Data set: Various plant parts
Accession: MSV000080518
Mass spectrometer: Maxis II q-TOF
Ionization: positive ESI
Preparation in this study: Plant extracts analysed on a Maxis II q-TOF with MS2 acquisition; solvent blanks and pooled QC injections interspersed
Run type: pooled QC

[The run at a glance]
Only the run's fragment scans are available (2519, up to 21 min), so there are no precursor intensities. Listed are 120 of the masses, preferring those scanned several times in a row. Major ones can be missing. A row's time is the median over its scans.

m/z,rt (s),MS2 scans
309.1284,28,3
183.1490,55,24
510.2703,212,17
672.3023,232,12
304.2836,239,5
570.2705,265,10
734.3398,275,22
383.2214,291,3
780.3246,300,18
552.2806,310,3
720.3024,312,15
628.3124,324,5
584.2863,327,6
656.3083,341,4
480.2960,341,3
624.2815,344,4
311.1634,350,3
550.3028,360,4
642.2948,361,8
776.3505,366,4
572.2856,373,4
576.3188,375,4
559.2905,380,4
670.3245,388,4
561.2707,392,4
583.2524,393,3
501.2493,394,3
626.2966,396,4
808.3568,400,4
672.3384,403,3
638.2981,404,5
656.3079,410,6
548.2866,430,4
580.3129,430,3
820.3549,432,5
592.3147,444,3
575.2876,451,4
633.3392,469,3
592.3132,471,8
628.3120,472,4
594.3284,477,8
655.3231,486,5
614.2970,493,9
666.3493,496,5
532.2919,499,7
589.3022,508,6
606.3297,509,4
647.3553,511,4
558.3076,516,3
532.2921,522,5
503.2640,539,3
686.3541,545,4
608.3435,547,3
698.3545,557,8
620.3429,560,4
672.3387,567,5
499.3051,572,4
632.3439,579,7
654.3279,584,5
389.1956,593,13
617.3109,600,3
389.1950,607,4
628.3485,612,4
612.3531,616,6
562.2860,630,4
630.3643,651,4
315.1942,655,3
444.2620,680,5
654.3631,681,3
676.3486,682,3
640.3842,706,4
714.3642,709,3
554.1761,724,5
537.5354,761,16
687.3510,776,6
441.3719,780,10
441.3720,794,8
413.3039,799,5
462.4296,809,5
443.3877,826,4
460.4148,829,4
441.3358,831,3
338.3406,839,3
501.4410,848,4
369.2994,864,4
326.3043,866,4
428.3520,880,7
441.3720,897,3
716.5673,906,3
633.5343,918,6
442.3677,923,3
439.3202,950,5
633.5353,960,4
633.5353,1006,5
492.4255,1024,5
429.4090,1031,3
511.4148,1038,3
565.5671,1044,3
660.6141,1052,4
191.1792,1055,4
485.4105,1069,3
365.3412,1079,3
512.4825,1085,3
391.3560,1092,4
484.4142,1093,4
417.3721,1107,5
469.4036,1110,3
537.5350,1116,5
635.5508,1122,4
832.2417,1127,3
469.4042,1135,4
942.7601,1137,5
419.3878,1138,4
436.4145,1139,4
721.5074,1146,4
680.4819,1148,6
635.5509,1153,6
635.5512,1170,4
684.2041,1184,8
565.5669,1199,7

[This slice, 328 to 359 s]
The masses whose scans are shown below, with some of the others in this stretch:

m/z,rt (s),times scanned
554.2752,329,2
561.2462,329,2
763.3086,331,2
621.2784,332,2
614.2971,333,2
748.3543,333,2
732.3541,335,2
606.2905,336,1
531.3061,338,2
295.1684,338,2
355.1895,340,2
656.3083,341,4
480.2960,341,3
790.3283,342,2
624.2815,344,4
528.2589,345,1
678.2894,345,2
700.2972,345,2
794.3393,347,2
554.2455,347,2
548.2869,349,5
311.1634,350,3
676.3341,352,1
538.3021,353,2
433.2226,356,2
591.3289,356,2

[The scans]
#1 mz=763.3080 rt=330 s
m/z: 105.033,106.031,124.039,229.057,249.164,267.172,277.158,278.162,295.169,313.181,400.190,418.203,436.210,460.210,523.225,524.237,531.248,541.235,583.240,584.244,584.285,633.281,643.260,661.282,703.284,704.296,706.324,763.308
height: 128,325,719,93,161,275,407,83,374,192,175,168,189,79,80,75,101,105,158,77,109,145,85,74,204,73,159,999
Ion formula probably C40H47N2O13+. (p = 0.75).
Annotated peaks: 763.308 = precursor; 703.284 = C38H43N2O11+ (C2H4O2 lost); 633.281 = C35H41N2O9+; 583.240 = C34H35N2O7+; 460.210 = C28H30NO5+; 436.210 = C26H30NO5+; 400.190 = C26H26NO3+; 313.181 = C20H25O3+; 295.169 = C20H23O2+; 277.158 = C20H21O+; 249.164 = C19H21+; 124.039 = C6H6NO2+; 105.033 = C7H5O+

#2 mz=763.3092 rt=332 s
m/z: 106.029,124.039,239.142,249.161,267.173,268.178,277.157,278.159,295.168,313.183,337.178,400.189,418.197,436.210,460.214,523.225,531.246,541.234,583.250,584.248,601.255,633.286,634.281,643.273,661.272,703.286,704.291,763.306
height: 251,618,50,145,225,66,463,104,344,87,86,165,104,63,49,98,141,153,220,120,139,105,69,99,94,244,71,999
Ion formula probably C40H47N2O13+. (p = 0.75).
Annotated peaks: 763.306 = precursor; 703.286 = C38H43N2O11+ (C2H4O2 lost); 661.272 = C36H41N2O10+; 643.273 = C34H43O12+; 436.210 = C26H30NO5+; 400.189 = C26H26NO3+; 313.183 = C13H29O8+; 267.173 = C19H23O+; 239.142 = C17H19O+; 124.039 = C6H6NO2+; 106.029 = C6H4NO+

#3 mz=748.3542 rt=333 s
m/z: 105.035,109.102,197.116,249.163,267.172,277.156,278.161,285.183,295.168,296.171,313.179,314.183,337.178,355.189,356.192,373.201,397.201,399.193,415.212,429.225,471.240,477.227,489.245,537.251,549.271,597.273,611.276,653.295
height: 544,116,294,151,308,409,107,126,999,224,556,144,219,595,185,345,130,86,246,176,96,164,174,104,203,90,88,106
Ion C38H54NO14+, likely [M+NH4]+ of C38H50O14; structure open. (p = 0.89).
Annotated peaks: 653.295 = C36H45O11+; 597.273 = C33H41O10+; 549.271 = C29H41O10+; 489.245 = C27H37O8+; 429.225 = C25H33O6+; 399.193 = C27H27O3+; 397.201 = C24H29O5+; 373.201 = C22H29O5+; 355.189 = C22H27O4+; 337.178 = C22H25O3+; 313.179 = C20H25O3+; 295.168 = C20H23O2+; 285.183 = C19H25O2+; 277.156 = C20H21O+; 267.172 = C19H23O+; 249.163 = C19H21+; 197.116 = C11H17O3+; 109.102 = C8H13+; 105.035 = C7H5O+

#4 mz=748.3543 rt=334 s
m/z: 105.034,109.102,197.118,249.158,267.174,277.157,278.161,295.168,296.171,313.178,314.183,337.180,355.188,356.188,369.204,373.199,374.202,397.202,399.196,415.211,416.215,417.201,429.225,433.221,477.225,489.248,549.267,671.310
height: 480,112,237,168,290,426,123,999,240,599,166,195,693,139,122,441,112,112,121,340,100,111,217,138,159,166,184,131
Ion C38H54NO14+, likely [M+NH4]+ of C38H50O14; structure open. (p = 0.89).
Annotated peaks: 671.310 = C36H47O12+ (C2H7NO2 lost); 549.267 = C29H41O10+; 477.225 = C29H33O6+; 433.221 = C24H33O7+; 429.225 = C25H33O6+; 417.201 = C27H29O4+; 415.211 = C24H31O6+; 399.196 = C27H27O3+; 373.199 = C22H29O5+; 369.204 = C23H29O4+; 355.188 = C22H27O4+; 337.180 = C22H25O3+; 313.178 = C20H25O3+; 295.168 = C20H23O2+; 277.157 = C20H21O+; 267.174 = C19H23O+; 197.118 = C11H17O3+; 109.102 = C8H13+; 105.034 = C7H5O+

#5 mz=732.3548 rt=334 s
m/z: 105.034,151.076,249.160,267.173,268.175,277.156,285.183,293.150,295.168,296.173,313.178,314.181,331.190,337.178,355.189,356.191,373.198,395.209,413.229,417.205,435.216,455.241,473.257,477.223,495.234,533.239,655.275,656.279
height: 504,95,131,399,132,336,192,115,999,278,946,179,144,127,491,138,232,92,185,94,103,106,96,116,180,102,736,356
Ion C38H54NO13+, likely [M+NH4]+ of C38H50O13; structure open. This scan alone may not settle the call. (p = 0.88).
Annotated peaks: 655.275 = C35H43O12+; 533.239 = C28H37O10+; 495.234 = C29H35O7+; 477.223 = C29H33O6+; 455.241 = C27H35O6+; 417.205 = C27H29O4+; 413.229 = C25H33O5+; 355.189 = C22H27O4+; 337.178 = C22H25O3+; 331.190 = C20H27O4+; 313.178 = C20H25O3+; 295.168 = C20H23O2+; 293.150 = C20H21O2+; 285.183 = C19H25O2+; 277.156 = C20H21O+; 267.173 = C19H23O+; 151.076 = C9H11O2+; 105.034 = C7H5O+

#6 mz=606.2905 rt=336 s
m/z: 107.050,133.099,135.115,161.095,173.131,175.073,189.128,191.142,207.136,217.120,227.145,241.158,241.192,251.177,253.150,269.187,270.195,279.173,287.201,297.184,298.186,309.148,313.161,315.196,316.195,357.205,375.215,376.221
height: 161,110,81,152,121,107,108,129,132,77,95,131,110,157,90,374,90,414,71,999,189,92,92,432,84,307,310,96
Candidate ion formulas, none certain: C31H44NO11+ 0.23.

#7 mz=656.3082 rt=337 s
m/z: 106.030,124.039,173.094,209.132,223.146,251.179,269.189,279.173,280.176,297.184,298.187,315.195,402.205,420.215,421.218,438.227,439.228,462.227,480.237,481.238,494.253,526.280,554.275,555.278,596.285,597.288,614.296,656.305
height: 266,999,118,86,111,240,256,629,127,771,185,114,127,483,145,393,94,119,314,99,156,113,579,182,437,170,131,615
Ion C35H46NO11+, likely [M+H]+ of C35H45NO11; structure open. (p = 0.82).
Annotated peaks: 656.305 = precursor; 614.296 = C33H44NO10+ (C2H2O lost); 596.285 = C33H42NO9+ (C2H4O2 lost); 554.275 = C31H40NO8+; 526.280 = C30H40NO7+; 494.253 = C29H36NO6+; 420.215 = C26H30NO4+; 402.205 = C26H28NO3+; 315.195 = C20H27O3+; 297.184 = C20H25O2+; 279.173 = C20H23O+; 269.189 = C19H25O+; 251.179 = C19H23+; 223.146 = C17H19+; 209.132 = C16H17+; 173.094 = C12H13O+; 124.039 = C6H6NO2+; 106.030 = C6H4NO+
Chance of each structure for C35H45NO11 [M+H]+: 36% C=C1CC(OC(C)=O)C(OC(=O)c2cccnc2)C(C)(C)C=CC(C)C(=O)C2(OC(C)=O)CC(C)C(OC(=O)CC)C2C1OC(C)=O; 64% something else

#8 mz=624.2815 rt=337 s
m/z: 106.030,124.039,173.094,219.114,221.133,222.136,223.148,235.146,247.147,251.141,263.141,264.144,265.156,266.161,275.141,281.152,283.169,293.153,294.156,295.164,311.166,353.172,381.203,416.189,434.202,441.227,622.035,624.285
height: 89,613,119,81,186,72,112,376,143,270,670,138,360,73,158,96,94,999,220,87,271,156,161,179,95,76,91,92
Tentatively C=C(C)C1C=CC(OC(=O)c2cccnc2)C23COC(C)(C(=O)C4(OC(C)=O)CC(C)C(OC(=O)CC)C4C2OC(=O)CC)C13 or a related isomer (C34H41NO10, [M+H]+). (p = 0.51).
Annotated peaks: 624.285 = precursor; 441.227 = C26H33O6+; 434.202 = C19H32NO10+; 381.203 = C24H29O4+; 353.172 = C22H25O4+; 311.166 = C20H23O3+; 293.153 = C20H21O2+; 283.169 = C19H23O2+; 281.152 = C19H21O2+; 275.141 = C20H19O+; 265.156 = C19H21O+; 263.141 = C19H19O+; 251.141 = C18H19O+; 247.147 = C19H19+; 235.146 = C18H19+; 223.148 = C17H19+; 221.133 = C17H17+; 219.114 = C17H15+; 173.094 = C12H13O+; 124.039 = C6H6NO2+; 106.030 = C6H4NO+
Chance of each structure for C34H41NO10 [M+H]+: 8% C=C(C)C1C=CC(OC(=O)c2cccnc2)C23COC(C)(C(=O)C4(OC(C)=O)CC(C)C(OC(=O)CC)C4C2OC(=O)CC)C13; 6% C=C(C)C1C=CC(OC(=O)c2ccccn2)C23COC(C)(C(=O)C4(OC(C)=O)CC(C)C(OC(=O)CC)C4C2OC(=O)CC)C13; 86% something else

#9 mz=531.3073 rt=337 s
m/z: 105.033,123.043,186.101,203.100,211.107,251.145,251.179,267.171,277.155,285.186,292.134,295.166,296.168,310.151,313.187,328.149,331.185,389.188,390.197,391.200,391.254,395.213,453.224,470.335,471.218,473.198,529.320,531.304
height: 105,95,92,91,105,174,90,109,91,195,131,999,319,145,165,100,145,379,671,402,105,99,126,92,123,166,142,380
Ion formula probably C29H43N2O7+. Another ion of the same compound would help confirm this. (p = 0.81).
Annotated peaks: 531.304 = precursor; 453.224 = C27H33O6+; 395.213 = C20H31N2O6+; 331.185 = C15H27N2O6+; 292.134 = C19H18NO2+; 285.186 = C19H25O2+; 251.179 = C19H23+; 251.145 = C18H19O+; 211.107 = C10H15N2O3+; 123.043 = C7H7O2+; 105.033 = C7H5O+

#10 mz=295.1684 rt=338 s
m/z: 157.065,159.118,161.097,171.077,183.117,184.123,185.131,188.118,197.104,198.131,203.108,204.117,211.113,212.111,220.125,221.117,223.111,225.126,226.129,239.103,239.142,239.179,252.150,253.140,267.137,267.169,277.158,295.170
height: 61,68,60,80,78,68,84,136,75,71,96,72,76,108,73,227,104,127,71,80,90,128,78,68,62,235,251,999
Ion formula probably C20H23O2+. (p = 0.81).
Annotated peaks: 295.170 = precursor; 277.158 = C20H21O+ (H2O lost); 267.137 = C18H19O2+ (C2H4 lost); 239.179 = C18H23+ (C2O2 lost); 239.142 = C17H19O+ (C3H4O lost); 225.126 = C16H17O+ (C4H6O lost); 223.111 = C16H15O+ (C4H8O lost); 211.113 = C15H15O+ (C5H8O lost); 203.108 = C13H15O2+ (C7H8 lost); 185.131 = C14H17+; 183.117 = C14H15+; 161.097 = C11H13O+; 159.118 = C12H15+; 157.065 = C11H9O+

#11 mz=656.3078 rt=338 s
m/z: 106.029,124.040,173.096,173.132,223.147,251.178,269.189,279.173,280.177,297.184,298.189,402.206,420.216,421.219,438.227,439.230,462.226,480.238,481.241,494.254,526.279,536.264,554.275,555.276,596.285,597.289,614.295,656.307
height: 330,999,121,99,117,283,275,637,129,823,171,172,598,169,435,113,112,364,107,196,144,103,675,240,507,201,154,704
Ion C35H46NO11+, likely [M+H]+ of C35H45NO11; structure open. (p = 0.82).
Annotated peaks: 656.307 = precursor; 614.295 = C33H44NO10+ (C2H2O lost); 596.285 = C33H42NO9+ (C2H4O2 lost); 554.275 = C31H40NO8+; 536.264 = C31H38NO7+; 526.279 = C30H40NO7+; 494.254 = C29H36NO6+; 462.226 = C28H32NO5+; 438.227 = C26H32NO5+; 420.216 = C26H30NO4+; 402.206 = C26H28NO3+; 297.184 = C20H25O2+; 279.173 = C20H23O+; 269.189 = C19H25O+; 251.178 = C19H23+; 223.147 = C17H19+; 173.132 = C13H17+; 173.096 = C12H13O+; 124.040 = C6H6NO2+; 106.029 = C6H4NO+
Chance of each structure for C35H45NO11 [M+H]+: 36% C=C1CC(OC(C)=O)C(OC(=O)c2cccnc2)C(C)(C)C=CC(C)C(=O)C2(OC(C)=O)CC(C)C(OC(=O)CC)C2C1OC(C)=O; 64% something else

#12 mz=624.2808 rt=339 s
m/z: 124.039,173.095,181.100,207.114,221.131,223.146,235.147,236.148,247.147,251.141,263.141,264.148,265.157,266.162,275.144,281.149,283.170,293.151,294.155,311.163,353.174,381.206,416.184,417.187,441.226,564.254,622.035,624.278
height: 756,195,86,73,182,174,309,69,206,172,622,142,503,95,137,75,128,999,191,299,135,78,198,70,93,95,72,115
Tentatively C=C(C)C1C=CC(OC(=O)c2cccnc2)C23COC(C)(C(=O)C4(OC(C)=O)CC(C)C(OC(=O)CC)C4C2OC(=O)CC)C13 or a related isomer (C34H41NO10, [M+H]+). (p = 0.51).
Annotated peaks: 624.278 = precursor; 564.254 = C32H38NO8+ (C2H4O2 lost); 441.226 = C26H33O6+; 416.184 = C26H26NO4+; 381.206 = C24H29O4+; 353.174 = C22H25O4+; 311.163 = C20H23O3+; 293.151 = C20H21O2+; 283.170 = C19H23O2+; 275.144 = C20H19O+; 265.157 = C19H21O+; 263.141 = C19H19O+; 251.141 = C18H19O+; 247.147 = C19H19+; 235.147 = C18H19+; 223.146 = C17H19+; 221.131 = C17H17+; 207.114 = C16H15+; 181.100 = C14H13+; 173.095 = C12H13O+; 124.039 = C6H6NO2+
Chance of each structure for C34H41NO10 [M+H]+: 8% C=C(C)C1C=CC(OC(=O)c2cccnc2)C23COC(C)(C(=O)C4(OC(C)=O)CC(C)C(OC(=O)CC)C4C2OC(=O)CC)C13; 6% C=C(C)C1C=CC(OC(=O)c2ccccn2)C23COC(C)(C(=O)C4(OC(C)=O)CC(C)C(OC(=O)CC)C4C2OC(=O)CC)C13; 86% something else

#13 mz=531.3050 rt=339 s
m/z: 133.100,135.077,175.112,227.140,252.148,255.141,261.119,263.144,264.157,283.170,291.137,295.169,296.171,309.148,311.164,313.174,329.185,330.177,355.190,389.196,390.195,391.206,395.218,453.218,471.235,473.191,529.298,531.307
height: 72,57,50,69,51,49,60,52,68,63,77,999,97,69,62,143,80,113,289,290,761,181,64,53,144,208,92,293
Ion formula probably C29H43N2O7+. Another ion of the same compound would help confirm this. (p = 0.52).
Annotated peaks: 531.307 = precursor; 471.235 = C27H35O7+ (C2H8N2 lost); 391.206 = C22H31O6+; 390.195 = C21H28NO6+; 389.196 = C22H29O6+; 355.190 = C22H27O4+; 329.185 = C19H25N2O3+; 313.174 = C15H25N2O5+; 311.164 = C20H23O3+; 309.148 = C20H21O3+; 295.169 = C20H23O2+; 291.137 = C20H19O2+; 283.170 = C19H23O2+; 264.157 = C15H22NO3+; 263.144 = C19H19O+; 255.141 = C10H23O7+; 175.112 = C12H15O+; 135.077 = C4H11N2O3+; 133.100 = C10H13+

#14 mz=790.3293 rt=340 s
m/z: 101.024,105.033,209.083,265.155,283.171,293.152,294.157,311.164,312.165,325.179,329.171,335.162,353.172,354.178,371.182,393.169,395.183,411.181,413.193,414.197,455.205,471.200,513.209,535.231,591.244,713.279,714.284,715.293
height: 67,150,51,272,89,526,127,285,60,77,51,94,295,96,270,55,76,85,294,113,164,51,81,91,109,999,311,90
Tentatively CC(=O)OCC(=O)OC1C2C(OC(=O)c3ccccc3)C(C)CC2(O)C(OC(C)=O)C2(C)C3C(CC1(OC(C)=O)C2OC(C)=O)C(=O)C(C)(C)C3OC(C)=O or a related isomer (C39H48O16, [M+NH4]+). (p = 0.51).
Annotated peaks: 715.293 = C37H47O14+ (C2H5NO2 lost); 713.279 = C37H45O14+ (C2H7NO2 lost); 591.244 = C30H39O12+; 535.231 = C31H35O8+; 513.209 = C28H33O9+; 471.200 = C26H31O8+; 455.205 = C26H31O7+; 393.169 = C24H25O5+; 353.172 = C22H25O4+; 335.162 = C22H23O3+; 329.171 = C20H25O4+; 325.179 = C21H25O3+; 311.164 = C20H23O3+; 293.152 = C20H21O2+; 265.155 = C19H21O+; 105.033 = C7H5O+; 101.024 = C4H5O3+
Chance of each structure for C39H48O16 [M+NH4]+: 23% CC(=O)OCC(=O)OC1C2C(OC(=O)c3ccccc3)C(C)CC2(O)C(OC(C)=O)C2(C)C3C(CC1(OC(C)=O)C2OC(C)=O)C(=O)C(C)(C)C3OC(C)=O; 77% something else

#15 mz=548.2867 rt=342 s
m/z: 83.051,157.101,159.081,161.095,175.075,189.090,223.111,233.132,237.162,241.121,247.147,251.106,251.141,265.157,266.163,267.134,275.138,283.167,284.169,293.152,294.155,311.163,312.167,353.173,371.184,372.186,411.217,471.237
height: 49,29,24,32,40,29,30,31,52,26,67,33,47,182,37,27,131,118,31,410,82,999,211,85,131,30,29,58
Ion C29H42NO9+, likely [M+NH4]+ of C29H38O9; structure open. This scan alone may not settle the call. (p = 0.93).
Annotated peaks: 471.237 = C27H35O7+ (C2H7NO2 lost); 371.184 = C22H27O5+; 353.173 = C22H25O4+; 311.163 = C20H23O3+; 293.152 = C20H21O2+; 283.167 = C19H23O2+; 265.157 = C19H21O+; 251.141 = C18H19O+; 247.147 = C19H19+; 237.162 = C18H21+
Chance of each structure for C29H38O9 [M+NH4]+: 24% CC=C(C)C(=O)OC1C(OC(C)=O)C(C)=CC23OC2(CC(C)C3=O)C(=O)C(C)C(OC(C)=O)C2C1C2(C)C; 76% something else

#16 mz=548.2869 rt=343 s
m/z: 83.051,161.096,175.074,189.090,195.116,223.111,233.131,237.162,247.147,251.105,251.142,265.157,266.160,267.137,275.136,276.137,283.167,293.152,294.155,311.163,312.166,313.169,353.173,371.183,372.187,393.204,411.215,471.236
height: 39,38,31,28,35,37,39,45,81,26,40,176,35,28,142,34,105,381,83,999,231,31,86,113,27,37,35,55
Ion C29H42NO9+, likely [M+NH4]+ of C29H38O9; structure open. This scan alone may not settle the call. (p = 0.93).
Annotated peaks: 471.236 = C27H35O7+ (C2H7NO2 lost); 371.183 = C22H27O5+; 353.173 = C22H25O4+; 311.163 = C20H23O3+; 293.152 = C20H21O2+; 283.167 = C19H23O2+; 265.157 = C19H21O+; 251.142 = C18H19O+; 247.147 = C19H19+; 237.162 = C18H21+
Chance of each structure for C29H38O9 [M+NH4]+: 24% CC=C(C)C(=O)OC1C(OC(C)=O)C(C)=CC23OC2(CC(C)C3=O)C(=O)C(C)C(OC(C)=O)C2C1C2(C)C; 76% something else

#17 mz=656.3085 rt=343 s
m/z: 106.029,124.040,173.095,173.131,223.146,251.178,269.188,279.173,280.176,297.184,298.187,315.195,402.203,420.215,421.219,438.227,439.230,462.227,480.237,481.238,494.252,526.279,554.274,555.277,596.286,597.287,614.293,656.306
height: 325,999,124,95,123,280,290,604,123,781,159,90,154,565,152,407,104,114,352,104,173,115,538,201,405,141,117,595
Ion C35H46NO11+, likely [M+H]+ of C35H45NO11; structure open. (p = 0.82).
Annotated peaks: 656.306 = precursor; 614.293 = C33H44NO10+ (C2H2O lost); 596.286 = C33H42NO9+ (C2H4O2 lost); 554.274 = C31H40NO8+; 526.279 = C30H40NO7+; 494.252 = C29H36NO6+; 480.237 = C28H34NO6+; 438.227 = C26H32NO5+; 420.215 = C26H30NO4+; 402.203 = C26H28NO3+; 315.195 = C20H27O3+; 297.184 = C20H25O2+; 279.173 = C20H23O+; 269.188 = C19H25O+; 251.178 = C19H23+; 223.146 = C17H19+; 173.131 = C13H17+; 173.095 = C12H13O+; 124.040 = C6H6NO2+; 106.029 = C6H4NO+
Chance of each structure for C35H45NO11 [M+H]+: 36% C=C1CC(OC(C)=O)C(OC(=O)c2cccnc2)C(C)(C)C=CC(C)C(=O)C2(OC(C)=O)CC(C)C(OC(=O)CC)C2C1OC(C)=O; 64% something else

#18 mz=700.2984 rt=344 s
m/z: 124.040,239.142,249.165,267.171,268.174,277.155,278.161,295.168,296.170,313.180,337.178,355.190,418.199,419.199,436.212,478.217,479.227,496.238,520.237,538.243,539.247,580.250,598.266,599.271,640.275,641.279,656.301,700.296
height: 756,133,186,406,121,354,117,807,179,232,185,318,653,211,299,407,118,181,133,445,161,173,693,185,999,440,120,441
Ion formula probably C36H46NO13+. (p = 0.82).
Annotated peaks: 700.296 = precursor; 656.301 = C35H46NO11+ (CO2 lost); 640.275 = C34H42NO11+ (C2H4O2 lost); 598.266 = C32H40NO10+; 580.250 = C32H38NO9+; 538.243 = C30H36NO8+; 479.227 = C25H35O9+; 478.217 = C28H32NO6+; 418.199 = C26H28NO4+; 355.190 = C22H27O4+; 337.178 = C22H25O3+; 313.180 = C20H25O3+; 295.168 = C20H23O2+; 277.155 = C20H21O+; 267.171 = C19H23O+; 249.165 = C19H21+; 239.142 = C17H19O+; 124.040 = C6H6NO2+

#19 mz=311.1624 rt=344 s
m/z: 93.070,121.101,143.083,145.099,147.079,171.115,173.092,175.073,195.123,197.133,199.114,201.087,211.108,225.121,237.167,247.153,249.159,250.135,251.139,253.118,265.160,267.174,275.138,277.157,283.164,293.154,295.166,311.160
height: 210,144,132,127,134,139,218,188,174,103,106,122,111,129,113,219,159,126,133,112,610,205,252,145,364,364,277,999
Ion formula probably C20H23O3+.

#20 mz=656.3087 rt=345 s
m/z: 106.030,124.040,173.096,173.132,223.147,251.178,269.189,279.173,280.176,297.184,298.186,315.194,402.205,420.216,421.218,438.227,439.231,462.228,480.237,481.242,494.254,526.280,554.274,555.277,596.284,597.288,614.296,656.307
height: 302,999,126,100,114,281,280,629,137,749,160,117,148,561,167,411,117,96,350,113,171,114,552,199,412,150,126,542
Ion C35H46NO11+, likely [M+H]+ of C35H45NO11; structure open. (p = 0.82).
Annotated peaks: 656.307 = precursor; 614.296 = C33H44NO10+ (C2H2O lost); 596.284 = C33H42NO9+ (C2H4O2 lost); 554.274 = C31H40NO8+; 526.280 = C30H40NO7+; 494.254 = C29H36NO6+; 480.237 = C28H34NO6+; 420.216 = C26H30NO4+; 402.205 = C26H28NO3+; 315.194 = C20H27O3+; 297.184 = C20H25O2+; 279.173 = C20H23O+; 269.189 = C19H25O+; 251.178 = C19H23+; 223.147 = C17H19+; 173.132 = C13H17+; 173.096 = C12H13O+; 124.040 = C6H6NO2+; 106.030 = C6H4NO+
Chance of each structure for C35H45NO11 [M+H]+: 36% C=C1CC(OC(C)=O)C(OC(=O)c2cccnc2)C(C)(C)C=CC(C)C(=O)C2(OC(C)=O)CC(C)C(OC(=O)CC)C2C1OC(C)=O; 64% something else

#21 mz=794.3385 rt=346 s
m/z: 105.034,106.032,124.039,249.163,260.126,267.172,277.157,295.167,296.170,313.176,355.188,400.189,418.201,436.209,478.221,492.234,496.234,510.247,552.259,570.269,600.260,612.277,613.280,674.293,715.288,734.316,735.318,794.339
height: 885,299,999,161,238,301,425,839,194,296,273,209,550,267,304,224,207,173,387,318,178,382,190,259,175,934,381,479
Ion formula probably C42H52NO14+. (p = 0.67).
Annotated peaks: 794.339 = precursor; 734.316 = C40H48NO12+ (C2H4O2 lost); 715.288 = C37H47O14+ (C5H5N lost); 674.293 = C38H44NO10+; 510.247 = C29H36NO7+; 478.221 = C28H32NO6+; 418.201 = C26H28NO4+; 400.189 = C26H26NO3+; 355.188 = C22H27O4+; 313.176 = C20H25O3+; 295.167 = C20H23O2+; 277.157 = C20H21O+; 267.172 = C19H23O+; 260.126 = C15H18NO3+; 249.163 = C19H21+; 124.039 = C6H6NO2+; 105.034 = C7H5O+

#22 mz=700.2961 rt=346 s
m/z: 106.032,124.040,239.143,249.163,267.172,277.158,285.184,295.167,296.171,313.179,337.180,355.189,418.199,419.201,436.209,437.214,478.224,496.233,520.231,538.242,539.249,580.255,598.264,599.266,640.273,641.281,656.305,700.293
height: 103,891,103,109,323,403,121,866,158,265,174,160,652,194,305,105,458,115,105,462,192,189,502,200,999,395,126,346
Likely Jatrophane 1, C=C1C(OC(C)=O)CC(OC(=O)c2cccnc2)C(C)(C)C=CC(C)C(=O)C2(OC(C)=O)CC(C)(OC(C)=O)C(OC(C)=O)C2C1OC(C)=O or a close isomer (C36H45NO13, [M+H]+). (p = 0.79).
Annotated peaks: 700.293 = precursor; 656.305 = C35H46NO11+ (CO2 lost); 640.273 = C34H42NO11+ (C2H4O2 lost); 598.264 = C32H40NO10+; 580.255 = C32H38NO9+; 539.249 = C27H39O11+; 538.242 = C30H36NO8+; 520.231 = C30H34NO7+; 436.209 = C26H30NO5+; 418.199 = C26H28NO4+; 355.189 = C22H27O4+; 337.180 = C22H25O3+; 313.179 = C20H25O3+; 295.167 = C20H23O2+; 285.184 = C19H25O2+; 277.158 = C20H21O+; 267.172 = C19H23O+; 249.163 = C19H21+; 239.143 = C17H19O+; 124.040 = C6H6NO2+
Chance of each structure for C36H45NO13 [M+H]+: 10% Jatrophane 1, C=C1C(OC(C)=O)CC(OC(=O)c2cccnc2)C(C)(C)C=CC(C)C(=O)C2(OC(C)=O)CC(C)(OC(C)=O)C(OC(C)=O)C2C1OC(C)=O; 90% something else

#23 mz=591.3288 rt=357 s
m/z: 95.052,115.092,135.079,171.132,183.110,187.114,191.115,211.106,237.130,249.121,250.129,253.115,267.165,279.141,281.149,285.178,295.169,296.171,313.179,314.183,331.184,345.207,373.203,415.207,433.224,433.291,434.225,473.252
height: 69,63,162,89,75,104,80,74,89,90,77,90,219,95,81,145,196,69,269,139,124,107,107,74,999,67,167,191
Ion formula probably C31H47N2O9+. Another ion of the same compound would help confirm this. (p = 0.75).
Annotated peaks: 433.224 = C24H33O7+; 373.203 = C22H29O5+; 345.207 = C21H29O4+; 331.184 = C15H27N2O6+; 313.179 = C20H25O3+; 295.169 = C20H23O2+; 285.178 = C14H25N2O4+; 281.149 = C14H21N2O4+; 279.141 = C12H23O7+; 250.129 = C10H20NO6+; 249.121 = C13H17N2O3+; 211.106 = C10H15N2O3+; 187.114 = C13H15O+; 135.079 = C9H11O+

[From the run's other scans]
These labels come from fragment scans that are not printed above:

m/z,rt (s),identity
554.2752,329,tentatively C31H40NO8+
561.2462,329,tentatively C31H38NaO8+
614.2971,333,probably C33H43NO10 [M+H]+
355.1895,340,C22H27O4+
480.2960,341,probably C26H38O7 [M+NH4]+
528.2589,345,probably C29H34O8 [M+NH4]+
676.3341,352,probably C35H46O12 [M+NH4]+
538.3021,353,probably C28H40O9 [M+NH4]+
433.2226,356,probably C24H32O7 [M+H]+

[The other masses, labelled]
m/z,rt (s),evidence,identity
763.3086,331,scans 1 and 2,tentatively C40H47N2O13+
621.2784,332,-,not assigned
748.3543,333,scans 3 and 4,probably C38H50O14 [M+NH4]+
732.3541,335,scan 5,probably C38H50O13 [M+NH4]+
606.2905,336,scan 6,not assigned
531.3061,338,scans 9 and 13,tentatively C29H43N2O7+
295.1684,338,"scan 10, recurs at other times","tentatively C20H23O2+ (perhaps background, or a peak's tail)"
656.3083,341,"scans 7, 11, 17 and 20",probably C35H45NO11 [M+H]+
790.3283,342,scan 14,"tentatively CC(=O)OCC(=O)OC1C2C(OC(=O)c3ccccc3)C(C)CC2(O)C(OC(C)=O)C2(C)C3C(CC1(OC(C)=O)C2OC(C)=O)C(=O)C(C)(C)C3OC(C)=O or an isomer, C39H48O16 [M+NH4]+"
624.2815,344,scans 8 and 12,"tentatively C=C(C)C1C=CC(OC(=O)c2cccnc2)C23COC(C)(C(=O)C4(OC(C)=O)CC(C)C(OC(=O)CC)C4C2OC(=O)CC)C13 or an isomer, C34H41NO10 [M+H]+"
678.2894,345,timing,probably [M+Na]+ of the molecule that gives 656.3083 (C35H45NO11)
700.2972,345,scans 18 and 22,"likely Jatrophane 1 or an isomer, C36H45NO13 [M+H]+"
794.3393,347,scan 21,tentatively C42H52NO14+
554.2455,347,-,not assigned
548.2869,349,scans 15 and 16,probably C29H38O9 [M+NH4]+
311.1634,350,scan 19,tentatively C20H23O3+
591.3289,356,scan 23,tentatively C31H47N2O9+

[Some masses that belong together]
- At 341 s, 2 masses probably come from one molecule, C35H45NO11: 656.3083 [M+H]+ and 678.2894 [M+Na]+.